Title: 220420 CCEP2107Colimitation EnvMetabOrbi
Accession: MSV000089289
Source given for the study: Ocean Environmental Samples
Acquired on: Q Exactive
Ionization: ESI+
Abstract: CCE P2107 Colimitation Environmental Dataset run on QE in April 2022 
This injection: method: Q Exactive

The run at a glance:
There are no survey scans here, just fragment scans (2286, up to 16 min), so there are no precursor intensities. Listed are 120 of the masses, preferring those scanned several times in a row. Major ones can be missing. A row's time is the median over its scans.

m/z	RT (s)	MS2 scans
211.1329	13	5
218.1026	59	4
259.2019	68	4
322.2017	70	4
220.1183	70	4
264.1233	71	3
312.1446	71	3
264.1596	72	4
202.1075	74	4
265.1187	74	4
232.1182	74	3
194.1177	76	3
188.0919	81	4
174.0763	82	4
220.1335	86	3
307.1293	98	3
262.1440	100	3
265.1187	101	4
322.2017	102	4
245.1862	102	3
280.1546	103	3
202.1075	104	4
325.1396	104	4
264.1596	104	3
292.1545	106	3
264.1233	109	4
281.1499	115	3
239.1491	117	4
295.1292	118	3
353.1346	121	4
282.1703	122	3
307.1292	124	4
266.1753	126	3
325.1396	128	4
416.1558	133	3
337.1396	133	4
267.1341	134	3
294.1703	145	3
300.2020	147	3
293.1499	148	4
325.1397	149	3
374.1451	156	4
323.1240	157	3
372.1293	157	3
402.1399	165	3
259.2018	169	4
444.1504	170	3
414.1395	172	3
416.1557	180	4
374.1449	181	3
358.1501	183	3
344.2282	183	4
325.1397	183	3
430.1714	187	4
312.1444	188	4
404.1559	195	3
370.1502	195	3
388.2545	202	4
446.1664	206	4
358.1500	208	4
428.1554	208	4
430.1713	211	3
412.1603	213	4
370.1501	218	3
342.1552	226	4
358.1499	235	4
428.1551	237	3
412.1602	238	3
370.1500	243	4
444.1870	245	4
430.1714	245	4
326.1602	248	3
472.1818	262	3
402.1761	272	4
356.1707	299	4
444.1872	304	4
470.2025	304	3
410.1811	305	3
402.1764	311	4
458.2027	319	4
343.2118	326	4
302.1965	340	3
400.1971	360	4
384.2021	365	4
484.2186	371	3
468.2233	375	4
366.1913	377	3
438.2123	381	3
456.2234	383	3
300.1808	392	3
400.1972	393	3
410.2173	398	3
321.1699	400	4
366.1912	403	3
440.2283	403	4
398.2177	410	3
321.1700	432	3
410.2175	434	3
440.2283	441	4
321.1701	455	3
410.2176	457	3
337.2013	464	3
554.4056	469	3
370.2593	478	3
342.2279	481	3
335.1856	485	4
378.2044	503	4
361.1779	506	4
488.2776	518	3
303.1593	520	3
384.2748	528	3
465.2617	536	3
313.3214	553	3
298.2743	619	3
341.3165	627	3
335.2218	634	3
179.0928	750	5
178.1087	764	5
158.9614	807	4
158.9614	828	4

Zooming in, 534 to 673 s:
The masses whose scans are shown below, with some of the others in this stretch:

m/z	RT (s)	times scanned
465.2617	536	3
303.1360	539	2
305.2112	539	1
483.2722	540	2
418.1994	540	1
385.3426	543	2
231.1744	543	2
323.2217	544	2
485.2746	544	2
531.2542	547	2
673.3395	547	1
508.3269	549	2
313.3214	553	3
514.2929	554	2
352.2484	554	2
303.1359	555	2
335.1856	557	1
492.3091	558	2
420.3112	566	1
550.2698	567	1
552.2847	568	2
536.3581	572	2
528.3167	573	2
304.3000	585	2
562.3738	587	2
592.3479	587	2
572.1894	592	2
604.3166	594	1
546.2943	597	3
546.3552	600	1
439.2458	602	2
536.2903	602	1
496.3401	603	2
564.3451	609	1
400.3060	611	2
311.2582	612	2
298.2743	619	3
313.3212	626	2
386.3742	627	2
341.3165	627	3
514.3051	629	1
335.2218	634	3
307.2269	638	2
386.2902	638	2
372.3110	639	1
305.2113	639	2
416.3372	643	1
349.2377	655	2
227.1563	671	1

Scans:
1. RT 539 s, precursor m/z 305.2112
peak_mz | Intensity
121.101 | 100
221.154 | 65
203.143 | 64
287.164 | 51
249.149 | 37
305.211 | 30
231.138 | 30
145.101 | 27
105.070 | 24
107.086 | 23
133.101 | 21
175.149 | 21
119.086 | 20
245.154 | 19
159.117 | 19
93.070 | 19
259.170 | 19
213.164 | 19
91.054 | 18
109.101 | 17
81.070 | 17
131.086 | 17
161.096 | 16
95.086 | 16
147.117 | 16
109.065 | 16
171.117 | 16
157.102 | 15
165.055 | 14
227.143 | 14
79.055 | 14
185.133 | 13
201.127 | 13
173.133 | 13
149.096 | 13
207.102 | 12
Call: Ion C19H29O3+, likely [M+H]+ of C19H28O3; structure open. Estimated probability 0.78.
Annotated peaks: 79.055 C6H7+; 81.070 C6H9+; 91.054 C7H7+; 93.070 C7H9+; 95.086 C7H11+; 105.070 C8H9+; 107.086 C8H11+; 109.065 C7H9O+; 109.101 C8H13+; 119.086 C9H11+; 121.101 C9H13+; 131.086 C10H11+; 133.101 C10H13+; 145.101 C11H13+; 147.117 C11H15+; 149.096 C10H13O+; 157.102 C12H13+; 159.117 C12H15+; 161.096 C11H13O+; 165.055 C9H9O3+; 171.117 C13H15+; 173.133 C13H17+; 175.149 C13H19+; 185.133 C14H17+; 201.127 C14H17O+; 203.143 C14H19O+; 207.102 C12H15O3+; 213.164 C16H21+; 221.154 C14H21O2+; 227.143 C16H19O+; 231.138 C15H19O2+; 245.154 C16H21O2+; 249.149 C15H21O3+; 259.170 C17H23O2+; 305.211 C19H29O3+ (precursor)

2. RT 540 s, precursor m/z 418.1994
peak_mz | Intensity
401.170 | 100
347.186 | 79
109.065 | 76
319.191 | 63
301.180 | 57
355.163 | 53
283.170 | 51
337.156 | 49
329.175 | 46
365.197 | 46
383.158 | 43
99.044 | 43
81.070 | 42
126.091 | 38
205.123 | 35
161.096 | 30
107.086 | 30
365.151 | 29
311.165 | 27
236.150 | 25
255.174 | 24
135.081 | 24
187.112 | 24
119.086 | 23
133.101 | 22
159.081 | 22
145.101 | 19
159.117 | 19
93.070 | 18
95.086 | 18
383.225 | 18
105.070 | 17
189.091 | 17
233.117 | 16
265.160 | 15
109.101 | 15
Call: Fragments with one fitting formula: 159.117 C12H15+, 145.101 C11H13+, 135.081 C9H11O+, 133.101 C10H13+, 126.091 C7H12NO+, 119.086 C9H11+, 109.101 C8H13+, 109.065 C7H9O+, 107.086 C8H11+, 105.070 C8H9+, 99.044 C5H7O2+, 95.086 C7H11+, 93.070 C7H9+, 81.070 C6H9+. Formula: undetermined. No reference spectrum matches.

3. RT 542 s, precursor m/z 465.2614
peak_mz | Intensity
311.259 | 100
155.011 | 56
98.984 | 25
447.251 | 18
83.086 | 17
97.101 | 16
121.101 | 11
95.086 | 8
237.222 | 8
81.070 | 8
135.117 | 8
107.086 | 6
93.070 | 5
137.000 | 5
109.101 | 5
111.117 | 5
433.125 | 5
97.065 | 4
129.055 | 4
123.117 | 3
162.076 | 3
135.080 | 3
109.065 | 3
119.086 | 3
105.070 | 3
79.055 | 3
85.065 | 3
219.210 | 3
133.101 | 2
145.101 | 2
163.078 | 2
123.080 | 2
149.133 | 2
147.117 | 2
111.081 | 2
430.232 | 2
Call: Best ion formula, uncertain: C22H42O8P+. Estimated probability 0.81.
Annotated peaks: 81.070 C6H9+; 83.086 C6H11+; 93.070 C7H9+; 95.086 C7H11+; 97.101 C7H13+; 98.984 H4O4P+; 107.086 C8H11+; 109.101 C8H13+; 111.117 C8H15+; 121.101 C9H13+; 135.117 C10H15+; 137.000 C3H6O4P+; 155.011 C3H8O5P+; 237.222 C16H29O+; 311.259 C19H35O3+; 447.251 C22H40O7P+

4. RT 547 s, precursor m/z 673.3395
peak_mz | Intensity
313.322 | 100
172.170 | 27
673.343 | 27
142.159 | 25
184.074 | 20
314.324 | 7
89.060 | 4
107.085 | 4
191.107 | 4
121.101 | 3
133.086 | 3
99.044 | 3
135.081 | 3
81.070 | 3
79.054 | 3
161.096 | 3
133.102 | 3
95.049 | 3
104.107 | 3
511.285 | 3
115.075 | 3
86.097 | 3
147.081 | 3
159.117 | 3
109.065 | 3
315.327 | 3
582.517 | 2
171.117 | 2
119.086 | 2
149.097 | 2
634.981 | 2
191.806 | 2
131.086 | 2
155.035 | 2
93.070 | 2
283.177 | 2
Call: Composition C31H54NaO14+; not identified further. This ion alone may not settle the call. Some main peaks are unassigned, so the spectrum may be mixed.

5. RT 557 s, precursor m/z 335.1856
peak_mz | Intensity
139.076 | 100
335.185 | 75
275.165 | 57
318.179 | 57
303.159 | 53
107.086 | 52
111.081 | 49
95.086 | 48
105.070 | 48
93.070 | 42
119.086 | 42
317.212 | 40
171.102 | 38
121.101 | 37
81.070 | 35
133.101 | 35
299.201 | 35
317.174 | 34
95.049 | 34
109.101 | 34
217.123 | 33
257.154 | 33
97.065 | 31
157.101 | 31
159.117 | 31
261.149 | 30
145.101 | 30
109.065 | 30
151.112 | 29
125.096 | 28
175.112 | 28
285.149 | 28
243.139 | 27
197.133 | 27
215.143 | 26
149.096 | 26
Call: Ion C19H27O5+, likely [M+H]+ of C19H26O5; structure open. Estimated probability 0.72.
Annotated peaks: 81.070 C6H9+; 93.070 C7H9+; 95.049 C6H7O+; 95.086 C7H11+; 97.065 C6H9O+; 105.070 C8H9+; 107.086 C8H11+; 109.065 C7H9O+; 109.101 C8H13+; 111.081 C7H11O+; 119.086 C9H11+; 121.101 C9H13+; 125.096 C8H13O+; 133.101 C10H13+; 139.076 C8H11O2+; 145.101 C11H13+; 149.096 C10H13O+; 151.112 C10H15O+; 157.101 C12H13+; 159.117 C12H15+; 171.102 C9H15O3+; 175.112 C12H15O+; 197.133 C15H17+; 215.143 C15H19O+; 217.123 C14H17O2+; 243.139 C16H19O2+; 257.154 C17H21O2+; 261.149 C16H21O3+; 275.165 C17H23O3+; 285.149 C18H21O3+; 303.159 C18H23O4+; 317.174 C19H25O4+; 335.185 C19H27O5+ (precursor)

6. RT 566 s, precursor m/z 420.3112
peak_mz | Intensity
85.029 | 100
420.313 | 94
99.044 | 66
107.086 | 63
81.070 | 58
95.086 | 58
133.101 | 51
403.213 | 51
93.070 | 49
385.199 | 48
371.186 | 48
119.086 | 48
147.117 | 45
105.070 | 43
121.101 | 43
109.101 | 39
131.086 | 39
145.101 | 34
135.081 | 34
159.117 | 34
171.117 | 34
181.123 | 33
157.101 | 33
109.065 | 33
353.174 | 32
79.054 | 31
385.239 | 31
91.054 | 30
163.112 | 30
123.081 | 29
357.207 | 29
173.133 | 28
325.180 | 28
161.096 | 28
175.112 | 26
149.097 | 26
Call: Ion C25H42NO4+, likely [M+NH4]+ of C25H38O4; structure open. Estimated probability 0.83.
Annotated peaks: 79.054 C6H7+; 81.070 C6H9+; 85.029 C4H5O2+; 91.054 C7H7+; 93.070 C7H9+; 95.086 C7H11+; 99.044 C5H7O2+; 105.070 C8H9+; 107.086 C8H11+; 109.065 C7H9O+; 109.101 C8H13+; 119.086 C9H11+; 121.101 C9H13+; 123.081 C8H11O+; 131.086 C10H11+; 133.101 C10H13+; 135.081 C9H11O+; 145.101 C11H13+; 147.117 C11H15+; 149.097 C10H13O+; 157.101 C12H13+; 159.117 C12H15+; 161.096 C11H13O+; 163.112 C11H15O+; 171.117 C13H15+; 173.133 C13H17+; 175.112 C12H15O+; 181.123 C11H17O2+; 420.313 C25H42NO4+ (precursor)

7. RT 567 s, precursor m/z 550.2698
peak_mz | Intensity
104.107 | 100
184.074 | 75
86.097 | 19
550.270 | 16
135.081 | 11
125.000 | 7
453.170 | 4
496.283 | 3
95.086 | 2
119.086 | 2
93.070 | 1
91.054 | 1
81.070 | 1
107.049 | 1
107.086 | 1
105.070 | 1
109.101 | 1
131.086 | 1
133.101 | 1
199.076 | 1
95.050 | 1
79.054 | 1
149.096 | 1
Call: Fragments with one fitting formula: 135.081 C9H11O+, 104.107 C5H14NO+, 86.097 C5H12N+. Possible markers: 104.107 (choline). Candidate ion formulas, none certain: C34H36N3O4+ 0.31. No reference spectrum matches.

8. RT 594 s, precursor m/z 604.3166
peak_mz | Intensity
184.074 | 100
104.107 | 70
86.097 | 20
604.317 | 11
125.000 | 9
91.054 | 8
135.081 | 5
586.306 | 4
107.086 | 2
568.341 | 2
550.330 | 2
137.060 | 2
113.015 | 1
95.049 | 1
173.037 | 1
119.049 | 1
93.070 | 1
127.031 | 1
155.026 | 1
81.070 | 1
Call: Fragments with one fitting formula: 104.107 C5H14NO+, 91.054 C7H7+, 86.097 C5H12N+. Possible markers: 104.107 (choline). Formula: undetermined. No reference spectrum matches.

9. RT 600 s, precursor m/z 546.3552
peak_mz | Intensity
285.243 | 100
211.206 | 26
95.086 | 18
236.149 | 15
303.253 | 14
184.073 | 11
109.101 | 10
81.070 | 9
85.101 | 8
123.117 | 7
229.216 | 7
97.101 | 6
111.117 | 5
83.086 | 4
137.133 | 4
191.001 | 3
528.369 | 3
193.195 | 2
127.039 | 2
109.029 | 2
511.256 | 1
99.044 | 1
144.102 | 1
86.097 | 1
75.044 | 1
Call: A weak lead: LPC 20:3, C28H52NO7P, [M+H]+. This scan alone may not settle the call. Estimated probability 0.52.
Annotated peaks: 81.070 C6H9+; 85.101 C6H13+; 95.086 C7H11+; 97.101 C7H13+; 109.101 C8H13+; 111.117 C8H15+; 123.117 C9H15+; 184.073 C5H15NO4P+; 211.206 C14H27O+; 229.216 C14H29O2+; 285.243 C17H33O3+; 303.253 C17H35O4+

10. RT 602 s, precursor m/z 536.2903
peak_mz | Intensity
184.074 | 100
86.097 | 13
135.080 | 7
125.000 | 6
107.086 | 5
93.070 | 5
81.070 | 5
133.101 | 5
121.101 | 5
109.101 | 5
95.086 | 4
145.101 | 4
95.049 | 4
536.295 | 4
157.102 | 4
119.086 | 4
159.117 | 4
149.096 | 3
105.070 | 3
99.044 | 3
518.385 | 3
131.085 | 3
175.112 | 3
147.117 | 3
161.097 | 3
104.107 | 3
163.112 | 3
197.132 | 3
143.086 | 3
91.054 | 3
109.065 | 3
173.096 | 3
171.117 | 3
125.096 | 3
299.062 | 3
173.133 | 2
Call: Candidate ion formulas, none certain: C25H48NO7P2+ 0.61. The first would be C25H47NO7P2 as [M+H]+. Assuming C25H48NO7P2+: fragments: 184.074 C5H15NO4P+, 145.101 C11H13+, 135.080 C9H11O+, 133.101 C10H13+, 125.000 C2H6O4P+, 121.101 C9H13+, 109.101 C8H13+, 107.086 C8H11+, 95.086 C7H11+, 93.070 C7H9+, 86.097 C5H12N+, 81.070 C6H9+. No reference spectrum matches.

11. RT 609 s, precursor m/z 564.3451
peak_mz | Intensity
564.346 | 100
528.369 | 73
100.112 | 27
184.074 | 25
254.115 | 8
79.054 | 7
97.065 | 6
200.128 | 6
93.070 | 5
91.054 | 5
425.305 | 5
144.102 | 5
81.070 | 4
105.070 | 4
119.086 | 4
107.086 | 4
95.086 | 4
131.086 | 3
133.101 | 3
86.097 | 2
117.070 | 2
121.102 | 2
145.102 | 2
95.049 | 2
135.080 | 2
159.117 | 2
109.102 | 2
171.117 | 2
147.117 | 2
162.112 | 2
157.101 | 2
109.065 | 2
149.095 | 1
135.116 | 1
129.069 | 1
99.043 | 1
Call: Mass differences fit HCl to 528.369. Fragments with one fitting formula: 144.102 C7H14NO2+, 119.086 C9H11+, 107.086 C8H11+, 105.070 C8H9+, 100.112 C6H14N+, 97.065 C6H9O+, 95.086 C7H11+, 93.070 C7H9+, 91.054 C7H7+, 81.070 C6H9+, 79.054 C6H7+. Formula: undetermined. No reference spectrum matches.

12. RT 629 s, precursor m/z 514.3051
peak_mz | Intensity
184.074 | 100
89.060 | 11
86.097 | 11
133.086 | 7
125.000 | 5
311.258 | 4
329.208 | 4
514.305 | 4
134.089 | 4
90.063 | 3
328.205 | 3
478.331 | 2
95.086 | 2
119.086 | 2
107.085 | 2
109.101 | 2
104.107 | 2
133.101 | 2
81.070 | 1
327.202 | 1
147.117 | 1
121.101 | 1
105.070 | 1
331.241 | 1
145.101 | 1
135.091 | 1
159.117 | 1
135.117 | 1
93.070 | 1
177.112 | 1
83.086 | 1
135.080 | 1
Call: Fragments with one fitting formula: 133.086 C6H13O3+, 89.060 C4H9O2+, 86.097 C5H12N+. Formula: undetermined. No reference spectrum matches.

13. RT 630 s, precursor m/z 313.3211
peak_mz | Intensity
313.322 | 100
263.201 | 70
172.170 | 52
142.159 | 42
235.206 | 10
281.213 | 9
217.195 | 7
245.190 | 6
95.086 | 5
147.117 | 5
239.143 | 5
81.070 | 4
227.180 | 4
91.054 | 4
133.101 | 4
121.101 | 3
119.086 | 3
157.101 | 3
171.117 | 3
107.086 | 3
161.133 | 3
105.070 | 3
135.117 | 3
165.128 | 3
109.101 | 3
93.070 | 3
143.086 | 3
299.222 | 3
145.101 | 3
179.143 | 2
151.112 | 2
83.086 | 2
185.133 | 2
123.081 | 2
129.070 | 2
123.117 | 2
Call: Best ion formula, uncertain: C19H41N2O+. This scan alone may not settle the call.

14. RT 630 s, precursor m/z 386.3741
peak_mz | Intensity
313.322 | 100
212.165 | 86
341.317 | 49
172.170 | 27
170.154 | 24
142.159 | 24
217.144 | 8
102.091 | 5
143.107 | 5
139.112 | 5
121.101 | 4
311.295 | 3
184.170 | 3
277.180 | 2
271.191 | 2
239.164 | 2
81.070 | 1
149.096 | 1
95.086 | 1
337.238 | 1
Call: Best ion formula, uncertain: C22H48N3O2+. Estimated probability 0.85.
Annotated peaks: 102.091 C5H12NO+; 139.112 C9H15O+; 142.159 C9H20N+; 143.107 C8H15O2+; 170.154 C10H20NO+; 172.170 C10H22NO+; 212.165 C12H22NO2+; 313.322 C19H41N2O+; 341.317 C20H41N2O2+

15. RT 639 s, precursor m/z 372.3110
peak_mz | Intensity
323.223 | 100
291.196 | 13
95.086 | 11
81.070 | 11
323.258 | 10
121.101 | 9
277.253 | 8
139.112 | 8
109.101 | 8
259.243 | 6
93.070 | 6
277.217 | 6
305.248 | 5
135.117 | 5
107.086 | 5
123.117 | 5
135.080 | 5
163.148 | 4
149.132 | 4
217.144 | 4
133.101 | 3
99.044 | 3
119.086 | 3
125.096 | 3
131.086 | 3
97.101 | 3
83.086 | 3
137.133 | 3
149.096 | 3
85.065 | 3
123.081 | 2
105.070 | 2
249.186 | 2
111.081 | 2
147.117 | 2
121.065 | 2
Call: Best ion formula, uncertain: C21H42NO4+. Some main peaks are unassigned, so the spectrum may be mixed.

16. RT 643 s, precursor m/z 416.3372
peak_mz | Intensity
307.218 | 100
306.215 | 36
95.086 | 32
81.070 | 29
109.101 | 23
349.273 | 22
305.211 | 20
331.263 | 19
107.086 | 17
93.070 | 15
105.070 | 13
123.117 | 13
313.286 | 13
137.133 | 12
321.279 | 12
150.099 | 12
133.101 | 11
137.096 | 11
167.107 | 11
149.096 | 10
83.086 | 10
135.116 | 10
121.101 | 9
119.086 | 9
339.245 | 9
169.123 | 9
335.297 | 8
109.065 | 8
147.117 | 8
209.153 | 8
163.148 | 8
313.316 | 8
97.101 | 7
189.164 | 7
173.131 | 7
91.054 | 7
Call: Composition C23H46NO5+; not identified further. This ion alone may not settle the call. Estimated probability 0.91.
Annotated peaks: 81.070 C6H9+; 83.086 C6H11+; 91.054 C7H7+; 93.070 C7H9+; 95.086 C7H11+; 97.101 C7H13+; 105.070 C8H9+; 107.086 C8H11+; 109.065 C7H9O+; 109.101 C8H13+; 119.086 C9H11+; 121.101 C9H13+; 123.117 C9H15+; 133.101 C10H13+; 135.116 C10H15+; 137.096 C9H13O+; 137.133 C10H17+; 147.117 C11H15+; 149.096 C10H13O+; 163.148 C12H19+; 167.107 C10H15O2+; 169.123 C10H17O2+; 189.164 C14H21+; 209.153 C13H21O2+; 321.279 C21H37O2+; 331.263 C22H35O2+; 349.273 C22H37O3+

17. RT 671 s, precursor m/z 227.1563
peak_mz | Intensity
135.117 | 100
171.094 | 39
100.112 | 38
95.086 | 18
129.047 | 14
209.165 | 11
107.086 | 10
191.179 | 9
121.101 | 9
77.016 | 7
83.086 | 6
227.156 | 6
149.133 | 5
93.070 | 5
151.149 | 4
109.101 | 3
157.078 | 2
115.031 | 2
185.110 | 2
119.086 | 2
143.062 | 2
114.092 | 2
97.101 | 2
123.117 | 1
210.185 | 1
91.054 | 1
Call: Best ion formula, uncertain: C14H24Cl+. Estimated probability 0.66.
Annotated peaks: 77.016 C3H6Cl+; 83.086 C6H11+; 93.070 C7H9+; 95.086 C7H11+; 107.086 C8H11+; 121.101 C9H13+; 129.047 C7H10Cl+; 135.117 C10H15+; 149.133 C11H17+; 171.094 C10H16Cl+; 191.179 C14H23+; 227.156 C14H24Cl+ (precursor)

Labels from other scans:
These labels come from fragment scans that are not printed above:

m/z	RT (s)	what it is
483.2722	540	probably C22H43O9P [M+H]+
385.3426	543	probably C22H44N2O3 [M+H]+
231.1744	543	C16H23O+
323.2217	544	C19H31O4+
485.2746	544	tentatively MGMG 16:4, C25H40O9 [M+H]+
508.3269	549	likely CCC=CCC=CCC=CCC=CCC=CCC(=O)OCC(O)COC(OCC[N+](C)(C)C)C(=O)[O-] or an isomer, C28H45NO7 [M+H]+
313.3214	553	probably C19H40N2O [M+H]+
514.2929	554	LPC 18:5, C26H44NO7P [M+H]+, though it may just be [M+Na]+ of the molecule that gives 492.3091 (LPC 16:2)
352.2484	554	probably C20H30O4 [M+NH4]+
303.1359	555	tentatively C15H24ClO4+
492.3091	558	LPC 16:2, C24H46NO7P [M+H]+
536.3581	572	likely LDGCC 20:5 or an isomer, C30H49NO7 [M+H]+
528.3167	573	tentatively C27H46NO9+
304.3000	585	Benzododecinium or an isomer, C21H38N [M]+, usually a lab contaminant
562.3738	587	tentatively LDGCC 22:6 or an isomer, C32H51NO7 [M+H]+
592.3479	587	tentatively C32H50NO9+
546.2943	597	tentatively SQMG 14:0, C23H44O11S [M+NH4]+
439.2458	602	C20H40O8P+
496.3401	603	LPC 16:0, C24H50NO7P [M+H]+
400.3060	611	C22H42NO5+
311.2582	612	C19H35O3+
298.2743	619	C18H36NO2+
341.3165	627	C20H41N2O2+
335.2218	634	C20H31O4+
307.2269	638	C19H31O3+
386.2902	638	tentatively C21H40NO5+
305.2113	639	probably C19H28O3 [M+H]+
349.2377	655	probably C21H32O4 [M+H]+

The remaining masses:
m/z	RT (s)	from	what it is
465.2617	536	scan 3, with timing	probably [M+H-H2O]+ of the molecule that gives 483.2722 (C22H43O9P)
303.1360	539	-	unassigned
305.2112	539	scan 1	probably C19H28O3 [M+H]+
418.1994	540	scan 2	unassigned
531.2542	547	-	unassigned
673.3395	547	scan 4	probably C31H54NaO14+ (the spectrum may be mixed)
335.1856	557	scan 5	probably C19H26O5 [M+H]+
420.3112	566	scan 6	probably C25H38O4 [M+NH4]+
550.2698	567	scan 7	unassigned
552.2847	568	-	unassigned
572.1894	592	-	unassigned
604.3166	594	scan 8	unassigned
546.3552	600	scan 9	tentatively LPC 20:3, C28H52NO7P [M+H]+
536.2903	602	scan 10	unassigned
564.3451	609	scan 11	unassigned
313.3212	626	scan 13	tentatively C19H41N2O+
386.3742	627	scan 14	tentatively C22H48N3O2+
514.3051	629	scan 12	unassigned
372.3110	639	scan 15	tentatively C21H42NO4+ (the spectrum may be mixed)
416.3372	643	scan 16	probably C23H46NO5+
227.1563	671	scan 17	tentatively C14H24Cl+

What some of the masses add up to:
- At 540 s, 2 masses probably come from one molecule, C22H43O9P: 483.2722 [M+H]+ and 465.2617 [M+H-H2O]+.